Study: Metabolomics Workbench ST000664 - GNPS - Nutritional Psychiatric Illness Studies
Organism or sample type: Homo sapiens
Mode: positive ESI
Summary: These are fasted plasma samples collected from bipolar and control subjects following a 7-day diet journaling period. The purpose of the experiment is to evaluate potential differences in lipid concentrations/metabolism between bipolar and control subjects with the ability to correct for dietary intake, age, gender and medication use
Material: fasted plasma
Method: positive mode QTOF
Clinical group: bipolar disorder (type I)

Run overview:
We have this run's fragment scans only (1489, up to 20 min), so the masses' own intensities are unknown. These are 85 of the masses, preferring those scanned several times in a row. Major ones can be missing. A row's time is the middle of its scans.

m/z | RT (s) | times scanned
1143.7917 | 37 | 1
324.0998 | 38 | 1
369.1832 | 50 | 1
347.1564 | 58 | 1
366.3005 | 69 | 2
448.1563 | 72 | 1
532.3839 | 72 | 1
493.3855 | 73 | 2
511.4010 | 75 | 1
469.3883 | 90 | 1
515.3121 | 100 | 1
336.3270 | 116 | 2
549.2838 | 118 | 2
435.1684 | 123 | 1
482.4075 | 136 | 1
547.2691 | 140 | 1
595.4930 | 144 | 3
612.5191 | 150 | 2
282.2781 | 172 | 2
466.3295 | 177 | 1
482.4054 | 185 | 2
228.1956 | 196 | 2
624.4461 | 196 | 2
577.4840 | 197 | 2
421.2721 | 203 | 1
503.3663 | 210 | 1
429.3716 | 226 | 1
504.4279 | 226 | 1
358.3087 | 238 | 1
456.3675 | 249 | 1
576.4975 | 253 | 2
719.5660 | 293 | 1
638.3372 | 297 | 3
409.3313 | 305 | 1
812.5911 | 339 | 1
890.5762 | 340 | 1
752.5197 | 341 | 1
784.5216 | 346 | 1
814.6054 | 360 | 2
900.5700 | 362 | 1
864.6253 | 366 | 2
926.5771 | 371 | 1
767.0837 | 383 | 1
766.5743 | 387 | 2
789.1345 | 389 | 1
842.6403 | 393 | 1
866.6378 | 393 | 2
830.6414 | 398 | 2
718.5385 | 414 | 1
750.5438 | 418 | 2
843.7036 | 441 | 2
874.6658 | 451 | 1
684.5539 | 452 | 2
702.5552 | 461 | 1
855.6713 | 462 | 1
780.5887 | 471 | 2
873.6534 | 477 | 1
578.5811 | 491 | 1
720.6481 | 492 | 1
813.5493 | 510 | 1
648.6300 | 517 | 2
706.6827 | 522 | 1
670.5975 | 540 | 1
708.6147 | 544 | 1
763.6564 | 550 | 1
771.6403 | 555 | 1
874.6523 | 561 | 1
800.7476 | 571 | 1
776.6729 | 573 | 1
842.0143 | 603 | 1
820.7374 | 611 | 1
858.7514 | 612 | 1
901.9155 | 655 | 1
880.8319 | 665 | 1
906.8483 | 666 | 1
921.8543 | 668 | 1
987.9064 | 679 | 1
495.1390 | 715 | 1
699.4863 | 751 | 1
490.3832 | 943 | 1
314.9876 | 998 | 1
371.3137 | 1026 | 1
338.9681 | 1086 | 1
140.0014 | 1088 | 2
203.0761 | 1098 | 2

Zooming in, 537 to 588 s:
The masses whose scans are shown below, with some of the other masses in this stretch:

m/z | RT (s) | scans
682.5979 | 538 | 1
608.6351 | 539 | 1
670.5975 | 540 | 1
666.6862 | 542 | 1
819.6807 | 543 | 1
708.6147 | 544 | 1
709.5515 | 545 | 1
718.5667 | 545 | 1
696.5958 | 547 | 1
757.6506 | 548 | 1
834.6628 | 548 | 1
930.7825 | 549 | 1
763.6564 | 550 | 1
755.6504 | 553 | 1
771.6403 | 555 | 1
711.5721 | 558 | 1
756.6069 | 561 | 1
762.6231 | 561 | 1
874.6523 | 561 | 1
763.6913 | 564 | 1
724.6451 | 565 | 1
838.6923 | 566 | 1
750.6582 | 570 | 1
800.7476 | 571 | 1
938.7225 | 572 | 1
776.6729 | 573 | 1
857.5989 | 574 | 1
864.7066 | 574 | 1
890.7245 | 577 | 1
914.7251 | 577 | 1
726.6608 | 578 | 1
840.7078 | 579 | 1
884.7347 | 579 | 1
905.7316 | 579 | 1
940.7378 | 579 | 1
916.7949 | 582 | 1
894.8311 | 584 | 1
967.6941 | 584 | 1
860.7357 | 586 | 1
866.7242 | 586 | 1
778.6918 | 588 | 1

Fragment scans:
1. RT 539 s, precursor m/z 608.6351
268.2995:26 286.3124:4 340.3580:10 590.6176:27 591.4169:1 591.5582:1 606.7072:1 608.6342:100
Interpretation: Likely formula C40H81NO2 ([M+H]+, ion C40H82NO2+). Class: Fatty Acyls.
Fragment ions: 608.6342 C40H82NO2+ precursor; 340.3580 C22H46NO+; 286.3124 C18H40NO+; 268.2995 C18H38N+

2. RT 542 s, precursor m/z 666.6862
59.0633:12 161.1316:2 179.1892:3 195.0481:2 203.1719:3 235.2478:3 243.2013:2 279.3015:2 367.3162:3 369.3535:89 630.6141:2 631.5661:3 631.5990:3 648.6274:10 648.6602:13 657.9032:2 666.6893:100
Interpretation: Candidate ion formulas, none certain: C47H88N+, score 0.13.

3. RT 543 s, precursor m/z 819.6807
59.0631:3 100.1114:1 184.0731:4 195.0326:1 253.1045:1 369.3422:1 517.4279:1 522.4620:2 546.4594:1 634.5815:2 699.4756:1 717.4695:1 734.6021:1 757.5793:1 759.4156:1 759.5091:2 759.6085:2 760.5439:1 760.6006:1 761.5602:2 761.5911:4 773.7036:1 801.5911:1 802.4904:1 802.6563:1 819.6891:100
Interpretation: Neutral losses: NH3 to 802.6563. Fragments with one fitting formula: 100.1114 C6H14N+.

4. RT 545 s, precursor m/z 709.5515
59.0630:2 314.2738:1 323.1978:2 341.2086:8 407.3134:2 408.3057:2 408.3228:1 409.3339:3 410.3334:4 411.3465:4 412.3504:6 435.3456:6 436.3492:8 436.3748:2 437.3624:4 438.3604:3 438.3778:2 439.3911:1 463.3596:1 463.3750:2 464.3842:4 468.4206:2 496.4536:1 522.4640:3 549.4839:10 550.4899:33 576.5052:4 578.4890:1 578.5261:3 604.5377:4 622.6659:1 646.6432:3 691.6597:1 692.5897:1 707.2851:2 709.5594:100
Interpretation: Ion formula C47H74NaO3+; adduct and structure open. This ion alone may not settle the call.

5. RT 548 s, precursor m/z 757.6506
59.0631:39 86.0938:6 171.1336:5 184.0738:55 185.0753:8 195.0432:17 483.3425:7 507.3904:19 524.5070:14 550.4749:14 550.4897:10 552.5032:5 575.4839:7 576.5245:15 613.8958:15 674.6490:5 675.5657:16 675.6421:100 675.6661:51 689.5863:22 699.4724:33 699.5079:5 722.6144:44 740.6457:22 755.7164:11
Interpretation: Neutral losses: H2O + NH3 to 722.6144, C5H8 to 689.5863.

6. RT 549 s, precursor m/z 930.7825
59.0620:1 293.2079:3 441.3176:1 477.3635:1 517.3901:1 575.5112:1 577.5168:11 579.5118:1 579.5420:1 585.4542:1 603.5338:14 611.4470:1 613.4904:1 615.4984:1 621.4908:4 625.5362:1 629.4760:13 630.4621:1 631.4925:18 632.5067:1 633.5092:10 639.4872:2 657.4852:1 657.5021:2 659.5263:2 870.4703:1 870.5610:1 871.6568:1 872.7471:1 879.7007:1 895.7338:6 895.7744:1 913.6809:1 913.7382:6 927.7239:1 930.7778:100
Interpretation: Tentative composition C57H104NO8+.
Fragment ions: 930.7778 C57H104NO8+ precursor; 659.5263 C41H71O6+; 639.4872 C37H67O8+; 633.5092 C39H69O6+; 631.4925 C39H67O6+; 629.4760 C39H65O6+; 615.4984 C39H67O5+; 603.5338 C39H71O4+; 585.4542 C37H61O5+; 577.5168 C37H69O4+; 517.3901 C32H53O5+; 441.3176 C32H41O+

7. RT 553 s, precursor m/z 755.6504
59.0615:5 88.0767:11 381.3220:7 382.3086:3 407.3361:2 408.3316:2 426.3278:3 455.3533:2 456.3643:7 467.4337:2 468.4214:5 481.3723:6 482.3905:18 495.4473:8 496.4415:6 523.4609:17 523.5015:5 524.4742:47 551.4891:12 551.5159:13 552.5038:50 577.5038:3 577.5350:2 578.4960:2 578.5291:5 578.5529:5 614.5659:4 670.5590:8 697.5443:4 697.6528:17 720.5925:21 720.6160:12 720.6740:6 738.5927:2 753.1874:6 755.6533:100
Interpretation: Neutral losses: H2O + NH3 to 720.6160. Fragments with one fitting formula: 88.0767 C4H10NO+, 59.0615 C2H7N2+.

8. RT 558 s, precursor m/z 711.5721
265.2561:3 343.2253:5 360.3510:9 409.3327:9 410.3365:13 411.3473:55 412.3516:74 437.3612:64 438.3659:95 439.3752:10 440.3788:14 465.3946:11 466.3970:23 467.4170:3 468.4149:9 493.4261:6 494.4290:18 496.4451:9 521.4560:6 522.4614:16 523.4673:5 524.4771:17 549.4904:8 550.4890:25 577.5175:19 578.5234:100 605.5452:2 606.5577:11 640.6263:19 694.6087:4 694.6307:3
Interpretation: Tentative composition C47H76NaO3+. This ion alone may not settle the call. Some main peaks are unassigned, so the spectrum may be mixed.

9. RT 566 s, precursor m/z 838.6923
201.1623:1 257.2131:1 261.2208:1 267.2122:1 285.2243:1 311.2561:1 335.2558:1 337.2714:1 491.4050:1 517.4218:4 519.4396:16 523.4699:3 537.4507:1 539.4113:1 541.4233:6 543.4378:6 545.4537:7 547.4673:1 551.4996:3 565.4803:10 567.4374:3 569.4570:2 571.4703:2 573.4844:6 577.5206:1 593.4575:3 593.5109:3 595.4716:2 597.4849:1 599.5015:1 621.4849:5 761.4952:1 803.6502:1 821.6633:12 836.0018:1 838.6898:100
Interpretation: Level 3: TG 50:7 | C53H88O6 | [M+NH4]+. Only the total of carbons and double bonds is known.
Fragment ions: 838.6898 C53H92NO6+ precursor; 821.6633 C53H89O6+ (NH3 lost); 621.4849 C41H65O4+; 599.5015 C39H67O4+; 597.4849 C39H65O4+; 595.4716 C39H63O4+; 593.4575 C39H61O4+; 577.5206 C37H69O4+; 571.4703 C37H63O4+; 569.4570 C37H61O4+; 565.4803 C35H65O5+; 545.4537 C35H61O4+; 541.4233 C35H57O4+; 539.4113 C35H55O4+; 523.4699 C33H63O4+; 519.4396 C33H59O4+; 267.2122 C20H27+; 257.2131 C15H29O3+

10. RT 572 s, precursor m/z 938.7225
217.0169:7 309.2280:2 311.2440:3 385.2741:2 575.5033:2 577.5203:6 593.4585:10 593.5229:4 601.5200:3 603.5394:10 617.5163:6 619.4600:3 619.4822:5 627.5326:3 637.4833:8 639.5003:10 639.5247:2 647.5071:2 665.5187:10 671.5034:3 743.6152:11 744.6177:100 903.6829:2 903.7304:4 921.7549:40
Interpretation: Tentative composition C61H96NO6+.
Fragment ions: 744.6177 C46H82NO6+ (C15H14 lost); 639.5003 C41H67O5+; 637.4833 C41H65O5+; 617.5163 C39H69O5+; 593.4585 C39H61O4+; 577.5203 C37H69O4+

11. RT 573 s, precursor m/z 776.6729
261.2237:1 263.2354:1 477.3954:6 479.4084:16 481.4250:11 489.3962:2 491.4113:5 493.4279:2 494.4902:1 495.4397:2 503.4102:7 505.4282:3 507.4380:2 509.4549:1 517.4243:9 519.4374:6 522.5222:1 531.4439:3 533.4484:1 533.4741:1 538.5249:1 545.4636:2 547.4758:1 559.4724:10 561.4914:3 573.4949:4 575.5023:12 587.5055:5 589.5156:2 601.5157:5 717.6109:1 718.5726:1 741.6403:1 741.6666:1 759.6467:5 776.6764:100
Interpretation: Ion formula C48H90NO6+; adduct and structure open. Class: Glycerolipids.
Fragment ions: 776.6764 C48H90NO6+ precursor; 759.6467 C48H87O6+ (NH3 lost); 741.6403 C48H85O5+ (H2O + NH3 lost); 587.5055 C38H67O4+ (C10H23NO2 lost); 575.5023 C37H67O4+; 561.4914 C36H65O4+; 559.4724 C36H63O4+; 547.4758 C35H63O4+; 531.4439 C34H59O4+; 522.5222 C34H68NO2+; 517.4243 C33H57O4+; 509.4549 C32H61O4+; 505.4282 C32H57O4+; 503.4102 C32H55O4+; 495.4397 C31H59O4+; 493.4279 C31H57O4+; 491.4113 C31H55O4+; 489.3962 C31H53O4+; 481.4250 C30H57O4+; 479.4084 C30H55O4+; 477.3954 C30H53O4+

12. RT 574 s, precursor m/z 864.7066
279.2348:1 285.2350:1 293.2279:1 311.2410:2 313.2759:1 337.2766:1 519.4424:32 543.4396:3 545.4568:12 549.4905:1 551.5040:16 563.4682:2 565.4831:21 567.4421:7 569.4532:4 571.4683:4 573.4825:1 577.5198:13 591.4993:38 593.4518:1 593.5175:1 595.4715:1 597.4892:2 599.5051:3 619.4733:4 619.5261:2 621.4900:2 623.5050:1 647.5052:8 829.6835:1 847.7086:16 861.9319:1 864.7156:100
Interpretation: Ion formula C55H94NO6+; adduct and structure open.
Fragment ions: 864.7156 C55H94NO6+ precursor; 847.7086 C55H93NO5+•; 647.5052 C43H67O4+; 621.4900 C41H65O4+; 619.4733 C41H63O4+; 599.5051 C39H67O4+; 597.4892 C39H65O4+; 591.4993 C37H67O5+; 577.5198 C37H69O4+; 567.4421 C37H59O4+; 565.4831 C35H65O5+; 563.4682 C35H63O5+; 551.5040 C35H67O4+; 545.4568 C35H61O4+; 543.4396 C35H59O4+; 519.4424 C33H59O4+

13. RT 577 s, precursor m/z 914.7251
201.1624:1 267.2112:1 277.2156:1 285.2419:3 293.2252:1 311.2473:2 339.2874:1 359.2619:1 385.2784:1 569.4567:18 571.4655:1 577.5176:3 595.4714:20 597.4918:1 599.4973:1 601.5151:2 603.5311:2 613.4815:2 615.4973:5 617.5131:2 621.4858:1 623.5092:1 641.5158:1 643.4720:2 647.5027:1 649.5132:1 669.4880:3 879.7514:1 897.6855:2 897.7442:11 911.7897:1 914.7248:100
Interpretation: Lipid: TG 56:11 (C59H92O6, [M+NH4]+).
Fragment ions: 914.7248 C59H96NO6+ precursor; 669.4880 C45H65O4+; 643.4720 C43H63O4+; 641.5158 C41H69O5+; 617.5131 C39H69O5+; 615.4973 C39H67O5+; 613.4815 C39H65O5+; 595.4714 C39H63O4+; 577.5176 C37H69O4+; 569.4567 C37H61O4+; 285.2419 C17H33O3+; 267.2112 C20H27+

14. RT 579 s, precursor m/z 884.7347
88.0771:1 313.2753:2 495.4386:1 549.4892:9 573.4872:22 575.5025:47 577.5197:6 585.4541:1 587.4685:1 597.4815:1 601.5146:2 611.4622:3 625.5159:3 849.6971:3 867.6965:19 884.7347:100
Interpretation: Ion formula C55H98NO7+; adduct and structure open.
Fragment ions: 884.7347 C55H98NO7+ precursor; 849.6971 C55H93O6+ (H2O + NH3 lost); 625.5159 C41H69O4+; 577.5197 C37H69O4+; 575.5025 C37H67O4+; 573.4872 C37H65O4+; 549.4892 C35H65O4+

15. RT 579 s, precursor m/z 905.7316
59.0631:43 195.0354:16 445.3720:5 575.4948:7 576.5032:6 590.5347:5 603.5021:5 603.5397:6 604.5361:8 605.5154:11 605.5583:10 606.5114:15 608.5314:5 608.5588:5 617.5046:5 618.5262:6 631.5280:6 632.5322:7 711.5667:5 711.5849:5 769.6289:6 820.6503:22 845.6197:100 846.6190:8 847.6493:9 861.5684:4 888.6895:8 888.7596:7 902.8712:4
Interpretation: Tentative composition C57H97N2O6+. This ion alone may not settle the call.

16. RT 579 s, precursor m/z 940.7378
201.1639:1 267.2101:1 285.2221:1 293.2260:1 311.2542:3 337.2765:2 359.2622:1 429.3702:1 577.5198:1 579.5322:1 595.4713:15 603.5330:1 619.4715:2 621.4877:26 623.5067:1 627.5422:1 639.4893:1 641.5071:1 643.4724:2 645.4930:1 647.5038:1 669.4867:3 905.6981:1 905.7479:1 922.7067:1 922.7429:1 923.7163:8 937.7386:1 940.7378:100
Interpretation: triacylglycerol; TG 58:12; C61H94O6; [M+NH4]+.
Fragment ions: 940.7378 C61H98NO6+ precursor; 923.7163 C61H95O6+ (NH3 lost); 669.4867 C45H65O4+; 647.5038 C43H67O4+; 643.4724 C43H63O4+; 621.4877 C41H65O4+; 619.4715 C41H63O4+; 595.4713 C39H63O4+; 285.2221 C20H29O+; 267.2101 C20H27+; 201.1639 C15H21+

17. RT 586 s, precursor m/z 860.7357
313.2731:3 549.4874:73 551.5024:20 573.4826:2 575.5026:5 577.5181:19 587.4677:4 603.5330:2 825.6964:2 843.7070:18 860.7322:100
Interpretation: Likely formula C53H94O7 ([M+NH4]+, ion C53H98NO7+).
Fragment ions: 860.7322 C53H98NO7+ precursor; 843.7070 C53H95O7+ (NH3 lost); 587.4677 C37H63O5+; 577.5181 C37H69O4+; 575.5026 C37H67O4+; 551.5024 C35H67O4+; 549.4874 C35H65O4+

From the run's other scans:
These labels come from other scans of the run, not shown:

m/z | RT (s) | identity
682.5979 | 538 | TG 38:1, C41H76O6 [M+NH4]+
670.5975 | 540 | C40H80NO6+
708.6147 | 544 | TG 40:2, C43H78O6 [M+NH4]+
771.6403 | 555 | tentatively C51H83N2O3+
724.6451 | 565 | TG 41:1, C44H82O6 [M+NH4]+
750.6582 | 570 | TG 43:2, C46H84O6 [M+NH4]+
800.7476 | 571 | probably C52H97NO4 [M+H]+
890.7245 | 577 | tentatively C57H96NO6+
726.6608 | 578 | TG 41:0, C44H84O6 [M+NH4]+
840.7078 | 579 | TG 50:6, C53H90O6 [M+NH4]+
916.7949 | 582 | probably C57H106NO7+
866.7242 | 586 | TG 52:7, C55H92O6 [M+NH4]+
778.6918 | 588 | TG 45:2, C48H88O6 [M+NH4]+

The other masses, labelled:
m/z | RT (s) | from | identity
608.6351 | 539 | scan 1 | probably C40H81NO2 [M+H]+
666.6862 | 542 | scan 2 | unknown
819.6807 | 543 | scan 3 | unknown
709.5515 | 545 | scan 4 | probably C47H74NaO3+
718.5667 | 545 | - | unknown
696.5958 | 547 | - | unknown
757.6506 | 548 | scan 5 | unknown
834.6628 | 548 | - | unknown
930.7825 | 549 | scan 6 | tentatively C57H104NO8+
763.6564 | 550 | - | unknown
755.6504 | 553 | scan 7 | unknown
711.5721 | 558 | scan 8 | tentatively C47H76NaO3+ (the spectrum may be mixed)
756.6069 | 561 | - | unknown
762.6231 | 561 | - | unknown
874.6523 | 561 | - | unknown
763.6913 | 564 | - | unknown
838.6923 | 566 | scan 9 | TG 50:7, C53H88O6 [M+NH4]+
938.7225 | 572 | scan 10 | tentatively C61H96NO6+
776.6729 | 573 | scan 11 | C48H90NO6+
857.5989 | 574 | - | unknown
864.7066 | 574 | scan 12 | C55H94NO6+
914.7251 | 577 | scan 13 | TG 56:11, C59H92O6 [M+NH4]+
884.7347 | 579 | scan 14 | C55H98NO7+
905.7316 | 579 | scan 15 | tentatively C57H97N2O6+
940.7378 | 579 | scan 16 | TG 58:12, C61H94O6 [M+NH4]+
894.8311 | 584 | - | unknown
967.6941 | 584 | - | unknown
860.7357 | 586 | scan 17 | probably C53H94O7 [M+NH4]+